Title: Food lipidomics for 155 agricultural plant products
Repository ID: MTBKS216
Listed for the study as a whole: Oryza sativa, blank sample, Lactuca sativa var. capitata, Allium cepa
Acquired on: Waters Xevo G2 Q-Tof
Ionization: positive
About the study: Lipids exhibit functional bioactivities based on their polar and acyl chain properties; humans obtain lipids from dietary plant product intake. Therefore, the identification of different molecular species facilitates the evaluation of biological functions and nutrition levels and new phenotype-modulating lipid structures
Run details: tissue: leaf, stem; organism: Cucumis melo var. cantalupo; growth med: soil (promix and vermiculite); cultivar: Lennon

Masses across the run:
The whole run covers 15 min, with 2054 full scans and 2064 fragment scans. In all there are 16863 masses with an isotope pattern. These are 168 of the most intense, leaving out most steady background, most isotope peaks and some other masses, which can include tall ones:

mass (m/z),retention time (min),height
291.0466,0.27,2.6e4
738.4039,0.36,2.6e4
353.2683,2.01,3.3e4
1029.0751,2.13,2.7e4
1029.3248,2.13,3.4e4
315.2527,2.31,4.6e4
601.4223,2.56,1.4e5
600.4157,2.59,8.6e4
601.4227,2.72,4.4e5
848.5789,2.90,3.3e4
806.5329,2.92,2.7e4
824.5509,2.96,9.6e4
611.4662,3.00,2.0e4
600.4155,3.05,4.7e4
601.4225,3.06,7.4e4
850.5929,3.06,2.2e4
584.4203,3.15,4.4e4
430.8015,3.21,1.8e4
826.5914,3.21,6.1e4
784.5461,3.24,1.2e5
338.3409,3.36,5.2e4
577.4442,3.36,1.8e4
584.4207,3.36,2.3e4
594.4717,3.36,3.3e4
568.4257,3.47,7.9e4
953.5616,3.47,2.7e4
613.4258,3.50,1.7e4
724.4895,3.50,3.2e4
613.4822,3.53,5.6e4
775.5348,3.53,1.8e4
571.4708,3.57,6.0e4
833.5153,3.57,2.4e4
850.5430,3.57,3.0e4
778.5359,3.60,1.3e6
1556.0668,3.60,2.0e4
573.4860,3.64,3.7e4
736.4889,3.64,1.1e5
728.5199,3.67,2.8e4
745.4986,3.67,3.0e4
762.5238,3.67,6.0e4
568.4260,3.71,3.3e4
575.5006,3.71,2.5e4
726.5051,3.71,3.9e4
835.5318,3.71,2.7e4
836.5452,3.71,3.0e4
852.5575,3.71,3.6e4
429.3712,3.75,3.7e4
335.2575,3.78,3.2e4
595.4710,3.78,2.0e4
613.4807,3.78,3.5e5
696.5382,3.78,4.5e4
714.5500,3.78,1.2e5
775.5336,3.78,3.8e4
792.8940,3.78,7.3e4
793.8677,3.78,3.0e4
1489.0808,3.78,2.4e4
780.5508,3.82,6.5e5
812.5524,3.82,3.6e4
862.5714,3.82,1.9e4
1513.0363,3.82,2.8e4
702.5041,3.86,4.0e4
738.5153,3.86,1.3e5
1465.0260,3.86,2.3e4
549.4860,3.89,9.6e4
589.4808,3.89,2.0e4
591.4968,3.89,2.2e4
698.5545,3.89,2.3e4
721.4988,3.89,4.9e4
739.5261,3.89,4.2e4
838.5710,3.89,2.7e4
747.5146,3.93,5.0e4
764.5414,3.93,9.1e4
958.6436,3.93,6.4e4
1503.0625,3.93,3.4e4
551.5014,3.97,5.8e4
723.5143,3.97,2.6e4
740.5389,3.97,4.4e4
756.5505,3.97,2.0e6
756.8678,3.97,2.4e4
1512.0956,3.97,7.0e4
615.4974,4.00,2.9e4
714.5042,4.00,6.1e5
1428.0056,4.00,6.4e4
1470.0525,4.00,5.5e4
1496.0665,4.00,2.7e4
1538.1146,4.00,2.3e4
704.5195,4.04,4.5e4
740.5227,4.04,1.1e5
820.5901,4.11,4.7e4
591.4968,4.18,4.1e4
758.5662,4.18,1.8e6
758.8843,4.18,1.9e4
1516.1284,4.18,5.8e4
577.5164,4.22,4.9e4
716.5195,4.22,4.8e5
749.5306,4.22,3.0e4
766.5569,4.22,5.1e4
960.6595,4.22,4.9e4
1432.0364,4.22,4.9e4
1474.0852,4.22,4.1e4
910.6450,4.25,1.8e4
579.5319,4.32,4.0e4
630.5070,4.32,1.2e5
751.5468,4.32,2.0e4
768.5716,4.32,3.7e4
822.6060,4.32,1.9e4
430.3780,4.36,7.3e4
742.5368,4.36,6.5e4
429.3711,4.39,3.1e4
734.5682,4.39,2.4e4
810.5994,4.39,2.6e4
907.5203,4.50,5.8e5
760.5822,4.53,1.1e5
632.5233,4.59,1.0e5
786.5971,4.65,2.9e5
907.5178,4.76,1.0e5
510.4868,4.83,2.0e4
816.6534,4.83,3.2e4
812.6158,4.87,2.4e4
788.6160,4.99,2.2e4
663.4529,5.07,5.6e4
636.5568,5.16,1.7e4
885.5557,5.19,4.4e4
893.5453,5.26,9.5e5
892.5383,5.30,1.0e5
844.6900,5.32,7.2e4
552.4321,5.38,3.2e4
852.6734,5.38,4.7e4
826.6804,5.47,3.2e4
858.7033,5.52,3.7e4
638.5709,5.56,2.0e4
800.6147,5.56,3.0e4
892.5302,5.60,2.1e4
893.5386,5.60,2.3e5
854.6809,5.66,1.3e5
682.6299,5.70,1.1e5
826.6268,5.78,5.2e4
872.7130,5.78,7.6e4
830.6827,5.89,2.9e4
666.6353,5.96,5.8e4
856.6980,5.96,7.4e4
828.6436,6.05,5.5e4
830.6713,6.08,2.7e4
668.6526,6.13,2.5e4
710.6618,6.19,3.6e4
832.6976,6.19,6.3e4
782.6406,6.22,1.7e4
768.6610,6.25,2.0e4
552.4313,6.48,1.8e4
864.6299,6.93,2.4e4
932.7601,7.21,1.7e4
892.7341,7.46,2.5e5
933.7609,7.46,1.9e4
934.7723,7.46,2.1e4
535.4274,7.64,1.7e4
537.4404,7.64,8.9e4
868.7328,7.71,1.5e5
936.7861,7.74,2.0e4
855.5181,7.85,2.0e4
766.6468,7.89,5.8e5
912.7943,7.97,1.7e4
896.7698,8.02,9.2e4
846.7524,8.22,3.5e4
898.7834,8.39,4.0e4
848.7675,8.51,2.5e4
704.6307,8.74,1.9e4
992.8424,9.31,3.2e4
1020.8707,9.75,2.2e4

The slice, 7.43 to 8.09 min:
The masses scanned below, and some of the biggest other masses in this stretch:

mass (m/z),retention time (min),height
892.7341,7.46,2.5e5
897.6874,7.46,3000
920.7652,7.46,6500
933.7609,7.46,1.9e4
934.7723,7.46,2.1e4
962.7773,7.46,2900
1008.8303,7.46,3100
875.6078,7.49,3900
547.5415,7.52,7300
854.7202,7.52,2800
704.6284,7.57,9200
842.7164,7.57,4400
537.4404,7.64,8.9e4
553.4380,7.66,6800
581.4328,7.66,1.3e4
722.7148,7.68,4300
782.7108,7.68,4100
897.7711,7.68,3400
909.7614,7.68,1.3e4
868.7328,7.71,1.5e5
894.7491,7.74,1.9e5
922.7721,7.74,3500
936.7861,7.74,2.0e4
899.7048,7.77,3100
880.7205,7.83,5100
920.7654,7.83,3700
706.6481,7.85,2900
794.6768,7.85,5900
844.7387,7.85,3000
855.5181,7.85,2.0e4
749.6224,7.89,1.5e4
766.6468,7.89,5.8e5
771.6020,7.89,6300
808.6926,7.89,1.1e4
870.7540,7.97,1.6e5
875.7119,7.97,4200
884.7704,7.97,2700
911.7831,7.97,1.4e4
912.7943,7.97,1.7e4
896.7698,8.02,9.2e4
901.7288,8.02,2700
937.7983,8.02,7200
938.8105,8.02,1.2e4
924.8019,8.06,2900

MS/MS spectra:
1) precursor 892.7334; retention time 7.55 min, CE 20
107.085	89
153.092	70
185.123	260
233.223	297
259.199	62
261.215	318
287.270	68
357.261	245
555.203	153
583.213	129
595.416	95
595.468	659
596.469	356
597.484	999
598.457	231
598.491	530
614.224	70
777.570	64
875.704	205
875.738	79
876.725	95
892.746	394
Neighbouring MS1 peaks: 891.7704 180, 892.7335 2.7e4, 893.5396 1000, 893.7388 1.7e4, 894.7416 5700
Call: Ion formula C57H98NO6+; adduct and structure open. Likely class: Glycerolipids.
Annotated peaks: 892.746 = precursor | 597.484 = C39H65O4+ | 596.469 = C38H62NO4+ | 595.468 = C39H63O4+ | 153.092 = C9H13O2+ | 107.085 = C8H11+

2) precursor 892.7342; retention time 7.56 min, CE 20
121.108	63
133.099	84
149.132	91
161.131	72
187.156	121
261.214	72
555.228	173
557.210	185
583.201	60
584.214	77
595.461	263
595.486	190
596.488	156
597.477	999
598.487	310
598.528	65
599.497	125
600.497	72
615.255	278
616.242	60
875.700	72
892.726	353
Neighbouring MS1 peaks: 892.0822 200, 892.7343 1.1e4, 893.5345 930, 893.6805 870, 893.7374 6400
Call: Ion formula C57H98NO6+; adduct and structure open.
Annotated peaks: 600.497 = C38H66NO4+ | 598.487 = C38H64NO4+ | 596.488 = C35H66NO6+ | 149.132 = C11H17+

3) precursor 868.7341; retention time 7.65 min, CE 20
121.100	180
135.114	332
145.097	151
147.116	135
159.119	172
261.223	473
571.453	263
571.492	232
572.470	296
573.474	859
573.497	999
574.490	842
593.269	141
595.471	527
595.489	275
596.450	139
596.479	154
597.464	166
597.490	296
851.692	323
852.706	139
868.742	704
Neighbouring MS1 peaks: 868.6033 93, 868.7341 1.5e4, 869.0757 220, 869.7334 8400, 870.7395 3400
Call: Ion formula C55H98NO6+; adduct and structure open. Likely class: Glycerolipids.
Annotated peaks: 868.742 = precursor | 852.706 = C54H94NO6+ loss of CH4 | 597.490 = C39H65O4+ | 595.489 = C36H67O6+ | 595.471 = C39H63O4+ | 572.470 = C36H62NO4+ | 571.492 = C34H67O6+ | 261.223 = C18H29O+ | 147.116 = C11H15+

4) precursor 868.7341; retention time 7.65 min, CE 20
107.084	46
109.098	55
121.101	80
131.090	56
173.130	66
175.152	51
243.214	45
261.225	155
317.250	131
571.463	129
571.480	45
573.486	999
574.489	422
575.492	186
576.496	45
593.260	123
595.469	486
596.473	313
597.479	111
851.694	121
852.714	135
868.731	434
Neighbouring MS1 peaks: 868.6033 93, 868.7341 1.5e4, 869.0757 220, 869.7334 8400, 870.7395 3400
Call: [M+NH4]+ of TG 52:6, C55H94O6 (rule-based lipid annotation). Sum composition; the individual chains are not resolved.
Annotated peaks: 868.731 = precursor | 852.714 = C54H94NO6+ loss of CH4 | 595.469 = C39H63O4+ | 573.486 = C37H65O4+ | 317.250 = C21H33O2+

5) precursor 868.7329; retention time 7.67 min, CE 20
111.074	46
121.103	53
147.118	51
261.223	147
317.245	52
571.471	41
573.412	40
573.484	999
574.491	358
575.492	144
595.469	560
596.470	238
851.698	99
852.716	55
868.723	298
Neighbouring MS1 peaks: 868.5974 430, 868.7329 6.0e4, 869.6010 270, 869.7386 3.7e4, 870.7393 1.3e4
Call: Ion formula C55H98NO6+; adduct and structure open. Likely class: Glycerolipids.
Annotated peaks: 595.469 = C39H63O4+ | 573.484 = C37H65O4+ | 573.412 = C35H57O6+ | 571.471 = C37H63O4+ | 317.245 = C21H33O2+ | 261.223 = C18H29O+ | 147.118 = C11H15+

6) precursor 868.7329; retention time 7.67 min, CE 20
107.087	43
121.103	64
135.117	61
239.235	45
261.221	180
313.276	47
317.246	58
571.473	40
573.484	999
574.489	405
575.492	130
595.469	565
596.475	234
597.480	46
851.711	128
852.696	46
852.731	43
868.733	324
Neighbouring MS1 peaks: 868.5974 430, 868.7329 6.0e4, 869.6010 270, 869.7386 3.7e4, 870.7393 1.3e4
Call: [M+NH4]+ of TG 52:6, C55H94O6 (rule-based lipid annotation).
Annotated peaks: 868.733 = precursor | 851.711 = C55H95O6+ loss of NH3 | 595.469 = C39H63O4+ | 573.484 = C37H65O4+ | 571.473 = C37H63O4+ | 317.246 = C21H33O2+ | 313.276 = C19H37O3+ | 261.221 = C18H29O+ | 239.235 = C16H31O+ | 135.117 = C10H15+

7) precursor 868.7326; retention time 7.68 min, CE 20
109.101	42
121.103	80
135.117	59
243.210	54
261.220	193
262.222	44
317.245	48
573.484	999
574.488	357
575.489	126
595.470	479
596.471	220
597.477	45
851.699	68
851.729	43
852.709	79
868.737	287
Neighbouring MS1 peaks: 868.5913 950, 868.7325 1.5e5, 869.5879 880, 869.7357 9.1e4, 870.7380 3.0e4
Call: Ion formula C55H98NO6+; adduct and structure open. Likely class: Glycerolipids.
Annotated peaks: 868.737 = precursor | 852.709 = C54H94NO6+ loss of CH4 | 595.470 = C39H63O4+ | 573.484 = C37H65O4+ | 317.245 = C21H33O2+ | 261.220 = C18H29O+ | 243.210 = C18H27+ | 135.117 = C10H15+ | 109.101 = C8H13+

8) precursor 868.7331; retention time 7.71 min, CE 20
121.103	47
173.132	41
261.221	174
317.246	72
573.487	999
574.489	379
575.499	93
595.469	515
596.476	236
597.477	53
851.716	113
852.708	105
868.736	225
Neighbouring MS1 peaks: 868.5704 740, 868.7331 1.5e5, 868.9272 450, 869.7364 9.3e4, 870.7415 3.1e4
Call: [M+NH4]+ of TG 52:6, C55H94O6 (rule-based lipid annotation). Sum composition; the individual chains are not resolved.
Annotated peaks: 868.736 = precursor | 852.708 = C54H94NO6+ loss of CH4 | 851.716 = C55H95O6+ loss of NH3 | 595.469 = C39H63O4+ | 575.499 = C37H67O4+ | 573.487 = C37H65O4+ | 317.246 = C21H33O2+ | 261.221 = C18H29O+ | 173.132 = C13H17+

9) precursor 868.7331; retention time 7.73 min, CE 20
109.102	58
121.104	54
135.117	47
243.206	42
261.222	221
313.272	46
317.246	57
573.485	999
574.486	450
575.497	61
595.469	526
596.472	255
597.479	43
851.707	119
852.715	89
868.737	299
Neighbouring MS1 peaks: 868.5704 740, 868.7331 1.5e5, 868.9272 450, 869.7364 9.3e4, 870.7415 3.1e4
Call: Ion formula C55H98NO6+; adduct and structure open.
Annotated peaks: 868.737 = precursor | 851.707 = C55H95O6+ loss of NH3 | 595.469 = C39H63O4+ | 573.485 = C37H65O4+ | 317.246 = C21H33O2+ | 313.272 = C19H37O3+ | 261.222 = C18H29O+ | 135.117 = C10H15+ | 109.102 = C8H13+

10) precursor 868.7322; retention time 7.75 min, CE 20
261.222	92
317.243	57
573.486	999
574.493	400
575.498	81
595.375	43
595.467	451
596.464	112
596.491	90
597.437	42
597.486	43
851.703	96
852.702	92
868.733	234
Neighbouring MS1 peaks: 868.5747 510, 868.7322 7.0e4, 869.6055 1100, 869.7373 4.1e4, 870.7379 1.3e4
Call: [M+NH4]+ of TG 52:6, C55H94O6 (rule-based lipid annotation). Only the total of carbons and double bonds is known.
Annotated peaks: 868.733 = precursor | 852.702 = C54H94NO6+ loss of CH4 | 597.486 = C39H65O4+ | 596.491 = C35H66NO6+ | 596.464 = C38H62NO4+ | 573.486 = C37H65O4+ | 261.222 = C18H29O+

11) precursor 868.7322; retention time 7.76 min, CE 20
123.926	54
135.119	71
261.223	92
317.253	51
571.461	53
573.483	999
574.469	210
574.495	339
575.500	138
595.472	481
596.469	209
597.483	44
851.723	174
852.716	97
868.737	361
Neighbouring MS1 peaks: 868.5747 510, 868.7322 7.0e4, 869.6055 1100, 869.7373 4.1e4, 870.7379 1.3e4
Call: Ion formula C55H98NO6+; adduct and structure open.
Annotated peaks: 868.737 = precursor | 597.483 = C39H65O4+ | 596.469 = C38H62NO4+ | 595.472 = C39H63O4+ | 573.483 = C37H65O4+ | 261.223 = C18H29O+

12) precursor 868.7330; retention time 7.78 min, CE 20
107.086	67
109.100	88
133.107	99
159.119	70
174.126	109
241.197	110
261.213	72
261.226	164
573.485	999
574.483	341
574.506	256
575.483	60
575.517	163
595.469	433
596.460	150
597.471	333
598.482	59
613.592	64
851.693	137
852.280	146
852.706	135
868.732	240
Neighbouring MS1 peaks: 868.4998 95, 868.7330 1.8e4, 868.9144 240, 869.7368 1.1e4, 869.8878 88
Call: Ion formula C55H98NO6+; adduct and structure open. Likely class: Glycerolipids.
Annotated peaks: 868.732 = precursor | 852.706 = C54H94NO6+ loss of CH4 | 613.592 = C42H77O2+ | 598.482 = C38H64NO4+ | 595.469 = C39H63O4+ | 575.517 = C41H67O+ | 574.506 = C33H68NO6+ | 574.483 = C36H64NO4+ | 573.485 = C37H65O4+ | 241.197 = C18H25+ | 109.100 = C8H13+ | 107.086 = C8H11+

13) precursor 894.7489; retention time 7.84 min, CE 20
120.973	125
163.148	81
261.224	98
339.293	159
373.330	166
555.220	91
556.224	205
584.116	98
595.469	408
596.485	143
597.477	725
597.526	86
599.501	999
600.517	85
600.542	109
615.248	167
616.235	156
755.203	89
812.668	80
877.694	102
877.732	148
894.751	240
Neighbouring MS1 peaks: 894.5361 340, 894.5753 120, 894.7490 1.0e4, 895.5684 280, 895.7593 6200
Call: Ion formula C57H100NO6+; adduct and structure open. Likely class: Glycerolipids.
Annotated peaks: 894.751 = precursor | 877.732 = C57H97O6+ loss of NH3 | 600.517 = C35H70NO6+ | 599.501 = C39H67O4+ | 597.526 = C40H69O3+ | 596.485 = C35H66NO6+ | 595.469 = C39H63O4+ | 373.330 = C22H45O4+ | 163.148 = C12H19+

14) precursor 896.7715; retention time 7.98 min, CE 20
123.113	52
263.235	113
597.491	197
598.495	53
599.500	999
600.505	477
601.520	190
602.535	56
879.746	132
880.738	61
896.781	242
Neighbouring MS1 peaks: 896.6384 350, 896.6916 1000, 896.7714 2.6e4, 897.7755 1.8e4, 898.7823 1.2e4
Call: Level 3: TG 54:6 | C57H98O6 | [M+NH4]+. Sum composition; the individual chains are not resolved.
Annotated peaks: 880.738 = C56H98NO6+ loss of CH4 | 879.746 = C57H99O6+ loss of NH3 | 602.535 = C35H72NO6+ | 601.520 = C39H69O4+ | 599.500 = C39H67O4+ | 597.491 = C39H65O4+

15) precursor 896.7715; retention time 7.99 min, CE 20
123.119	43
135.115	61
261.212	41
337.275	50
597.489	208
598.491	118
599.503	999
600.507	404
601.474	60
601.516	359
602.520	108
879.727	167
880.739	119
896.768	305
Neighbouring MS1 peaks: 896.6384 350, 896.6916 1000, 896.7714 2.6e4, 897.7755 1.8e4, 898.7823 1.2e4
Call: Lipid: TG 54:6 (C57H98O6, [M+NH4]+). Sum composition; the individual chains are not resolved.
Annotated peaks: 896.768 = precursor | 880.739 = C56H98NO6+ loss of CH4 | 601.516 = C39H69O4+ | 599.503 = C39H67O4+ | 597.489 = C39H65O4+ | 337.275 = C21H37O3+

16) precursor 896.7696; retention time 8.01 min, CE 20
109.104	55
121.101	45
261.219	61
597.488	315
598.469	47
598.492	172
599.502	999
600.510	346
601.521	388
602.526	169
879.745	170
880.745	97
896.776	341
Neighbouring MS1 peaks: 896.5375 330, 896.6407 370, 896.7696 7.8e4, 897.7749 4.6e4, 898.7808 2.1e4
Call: Lipid: TG 54:6 (C57H98O6, [M+NH4]+).
Annotated peaks: 896.776 = precursor | 880.745 = C56H98NO6+ loss of CH4 | 879.745 = C57H99O6+ loss of NH3 | 601.521 = C39H69O4+ | 599.502 = C39H67O4+ | 597.488 = C39H65O4+ | 261.219 = C18H29O+

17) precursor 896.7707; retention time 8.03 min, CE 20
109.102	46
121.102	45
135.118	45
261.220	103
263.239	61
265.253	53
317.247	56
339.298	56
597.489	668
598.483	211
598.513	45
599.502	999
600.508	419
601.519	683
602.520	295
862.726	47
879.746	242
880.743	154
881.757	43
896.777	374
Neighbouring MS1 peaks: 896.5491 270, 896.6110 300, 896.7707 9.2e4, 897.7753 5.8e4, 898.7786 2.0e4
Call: Ion formula C57H102NO6+; adduct and structure open.
Annotated peaks: 896.777 = precursor | 880.743 = C56H98NO6+ loss of CH4 | 879.746 = C57H99O6+ loss of NH3 | 862.726 = C56H96NO5+ | 601.519 = C39H69O4+ | 599.502 = C39H67O4+ | 598.483 = C38H64NO4+ | 597.489 = C39H65O4+ | 317.247 = C21H33O2+ | 265.253 = C18H33O+ | 263.239 = C18H31O+ | 261.220 = C18H29O+ | 135.118 = C10H15+ | 109.102 = C8H13+

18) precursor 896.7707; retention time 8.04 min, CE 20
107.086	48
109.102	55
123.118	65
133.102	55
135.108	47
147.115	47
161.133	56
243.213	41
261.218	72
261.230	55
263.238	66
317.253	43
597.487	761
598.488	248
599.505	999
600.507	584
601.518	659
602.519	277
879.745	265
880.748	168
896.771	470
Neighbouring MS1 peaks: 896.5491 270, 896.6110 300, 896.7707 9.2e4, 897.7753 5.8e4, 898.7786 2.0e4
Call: Ion formula C57H102NO6+; adduct and structure open. Likely class: Glycerolipids.
Annotated peaks: 896.771 = precursor | 879.745 = C57H99O6+ loss of NH3 | 601.518 = C39H69O4+ | 599.505 = C39H67O4+ | 597.487 = C39H65O4+ | 263.238 = C18H31O+ | 243.213 = C18H27+ | 161.133 = C12H17+ | 133.102 = C10H13+ | 123.118 = C9H15+ | 109.102 = C8H13+ | 107.086 = C8H11+

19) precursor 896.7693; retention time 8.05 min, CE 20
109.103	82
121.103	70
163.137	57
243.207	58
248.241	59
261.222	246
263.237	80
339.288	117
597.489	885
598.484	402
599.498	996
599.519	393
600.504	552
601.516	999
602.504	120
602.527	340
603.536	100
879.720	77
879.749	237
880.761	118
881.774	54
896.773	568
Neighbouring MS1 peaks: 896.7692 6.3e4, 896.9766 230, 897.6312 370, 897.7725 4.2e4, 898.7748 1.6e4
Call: Ion formula C57H102NO6+; adduct and structure open. Likely class: Glycerolipids.
Annotated peaks: 896.773 = precursor | 879.749 = C57H99O6+ loss of NH3 | 603.536 = C39H71O4+ | 601.516 = C39H69O4+ | 598.484 = C38H64NO4+ | 597.489 = C39H65O4+ | 339.288 = C21H39O3+ | 263.237 = C18H31O+ | 261.222 = C18H29O+

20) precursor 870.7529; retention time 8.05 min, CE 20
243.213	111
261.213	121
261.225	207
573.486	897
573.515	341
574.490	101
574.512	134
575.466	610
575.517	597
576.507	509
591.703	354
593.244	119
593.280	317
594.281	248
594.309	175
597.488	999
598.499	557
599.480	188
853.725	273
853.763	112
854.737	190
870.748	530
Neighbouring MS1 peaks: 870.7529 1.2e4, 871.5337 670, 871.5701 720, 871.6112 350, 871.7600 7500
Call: Ion formula C55H100NO6+; adduct and structure open.
Annotated peaks: 870.748 = precursor | 853.725 = C55H97O6+ loss of NH3 | 598.499 = C35H68NO6+ | 597.488 = C39H65O4+ | 575.466 = C36H63O5+ | 573.486 = C37H65O4+ | 243.213 = C18H27+

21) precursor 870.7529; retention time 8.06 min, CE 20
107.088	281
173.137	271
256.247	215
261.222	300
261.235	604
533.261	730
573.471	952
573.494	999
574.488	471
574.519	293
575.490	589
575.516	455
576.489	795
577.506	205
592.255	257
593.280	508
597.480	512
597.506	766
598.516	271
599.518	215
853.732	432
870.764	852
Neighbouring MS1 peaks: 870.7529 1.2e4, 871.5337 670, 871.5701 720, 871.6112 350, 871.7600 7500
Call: Ion formula C55H100NO6+; adduct and structure open. Likely class: Glycerolipids.
Annotated peaks: 870.764 = precursor | 853.732 = C55H97O6+ loss of NH3 | 597.506 = C36H69O6+ | 574.519 = C37H68NO3+ | 574.488 = C36H64NO4+ | 261.222 = C18H29O+

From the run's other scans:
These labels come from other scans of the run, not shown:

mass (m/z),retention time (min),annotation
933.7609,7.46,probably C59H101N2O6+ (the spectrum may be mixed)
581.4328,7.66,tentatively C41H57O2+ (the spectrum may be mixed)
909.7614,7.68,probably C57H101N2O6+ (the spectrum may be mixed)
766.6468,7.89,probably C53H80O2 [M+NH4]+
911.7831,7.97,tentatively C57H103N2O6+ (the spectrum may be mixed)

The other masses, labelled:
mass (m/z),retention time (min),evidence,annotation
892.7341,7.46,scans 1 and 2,C57H98NO6+
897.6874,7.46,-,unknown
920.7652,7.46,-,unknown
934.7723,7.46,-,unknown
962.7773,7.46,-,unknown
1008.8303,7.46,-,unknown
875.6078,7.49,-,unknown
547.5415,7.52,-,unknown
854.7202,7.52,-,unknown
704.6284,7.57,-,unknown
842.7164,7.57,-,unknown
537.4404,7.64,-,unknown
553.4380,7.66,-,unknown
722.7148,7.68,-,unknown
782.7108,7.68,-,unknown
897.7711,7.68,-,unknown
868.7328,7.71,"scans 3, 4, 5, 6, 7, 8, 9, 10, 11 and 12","TG 52:6, C55H94O6 [M+NH4]+"
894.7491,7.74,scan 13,C57H100NO6+
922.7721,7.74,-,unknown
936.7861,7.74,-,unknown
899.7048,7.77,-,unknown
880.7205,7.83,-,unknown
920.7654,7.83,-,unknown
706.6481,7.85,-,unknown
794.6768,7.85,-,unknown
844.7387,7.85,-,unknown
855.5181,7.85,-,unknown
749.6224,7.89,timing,probably [M+H]+ of the molecule that gives 766.6468 (C53H80O2)
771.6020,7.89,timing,probably [M+Na]+ of the molecule that gives 766.6468 (C53H80O2)
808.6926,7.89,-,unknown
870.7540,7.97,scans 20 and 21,C55H100NO6+
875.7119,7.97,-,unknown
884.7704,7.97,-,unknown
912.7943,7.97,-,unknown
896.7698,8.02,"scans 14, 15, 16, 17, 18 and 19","TG 54:6, C57H98O6 [M+NH4]+"
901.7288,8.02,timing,probably [M+Na]+ of the molecule that gives 896.7698 (TG 54:6)
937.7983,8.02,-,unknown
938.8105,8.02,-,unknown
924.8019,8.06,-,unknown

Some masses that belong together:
- At 7.89 min, 3 masses probably come from one molecule, C53H80O2: 766.6468 [M+NH4]+, 749.6224 [M+H]+ and 771.6020 [M+Na]+.
- At 8.02 min, 2 masses probably come from one molecule, TG 54:6 (C57H98O6): 896.7698 [M+NH4]+ and 901.7288 [M+Na]+.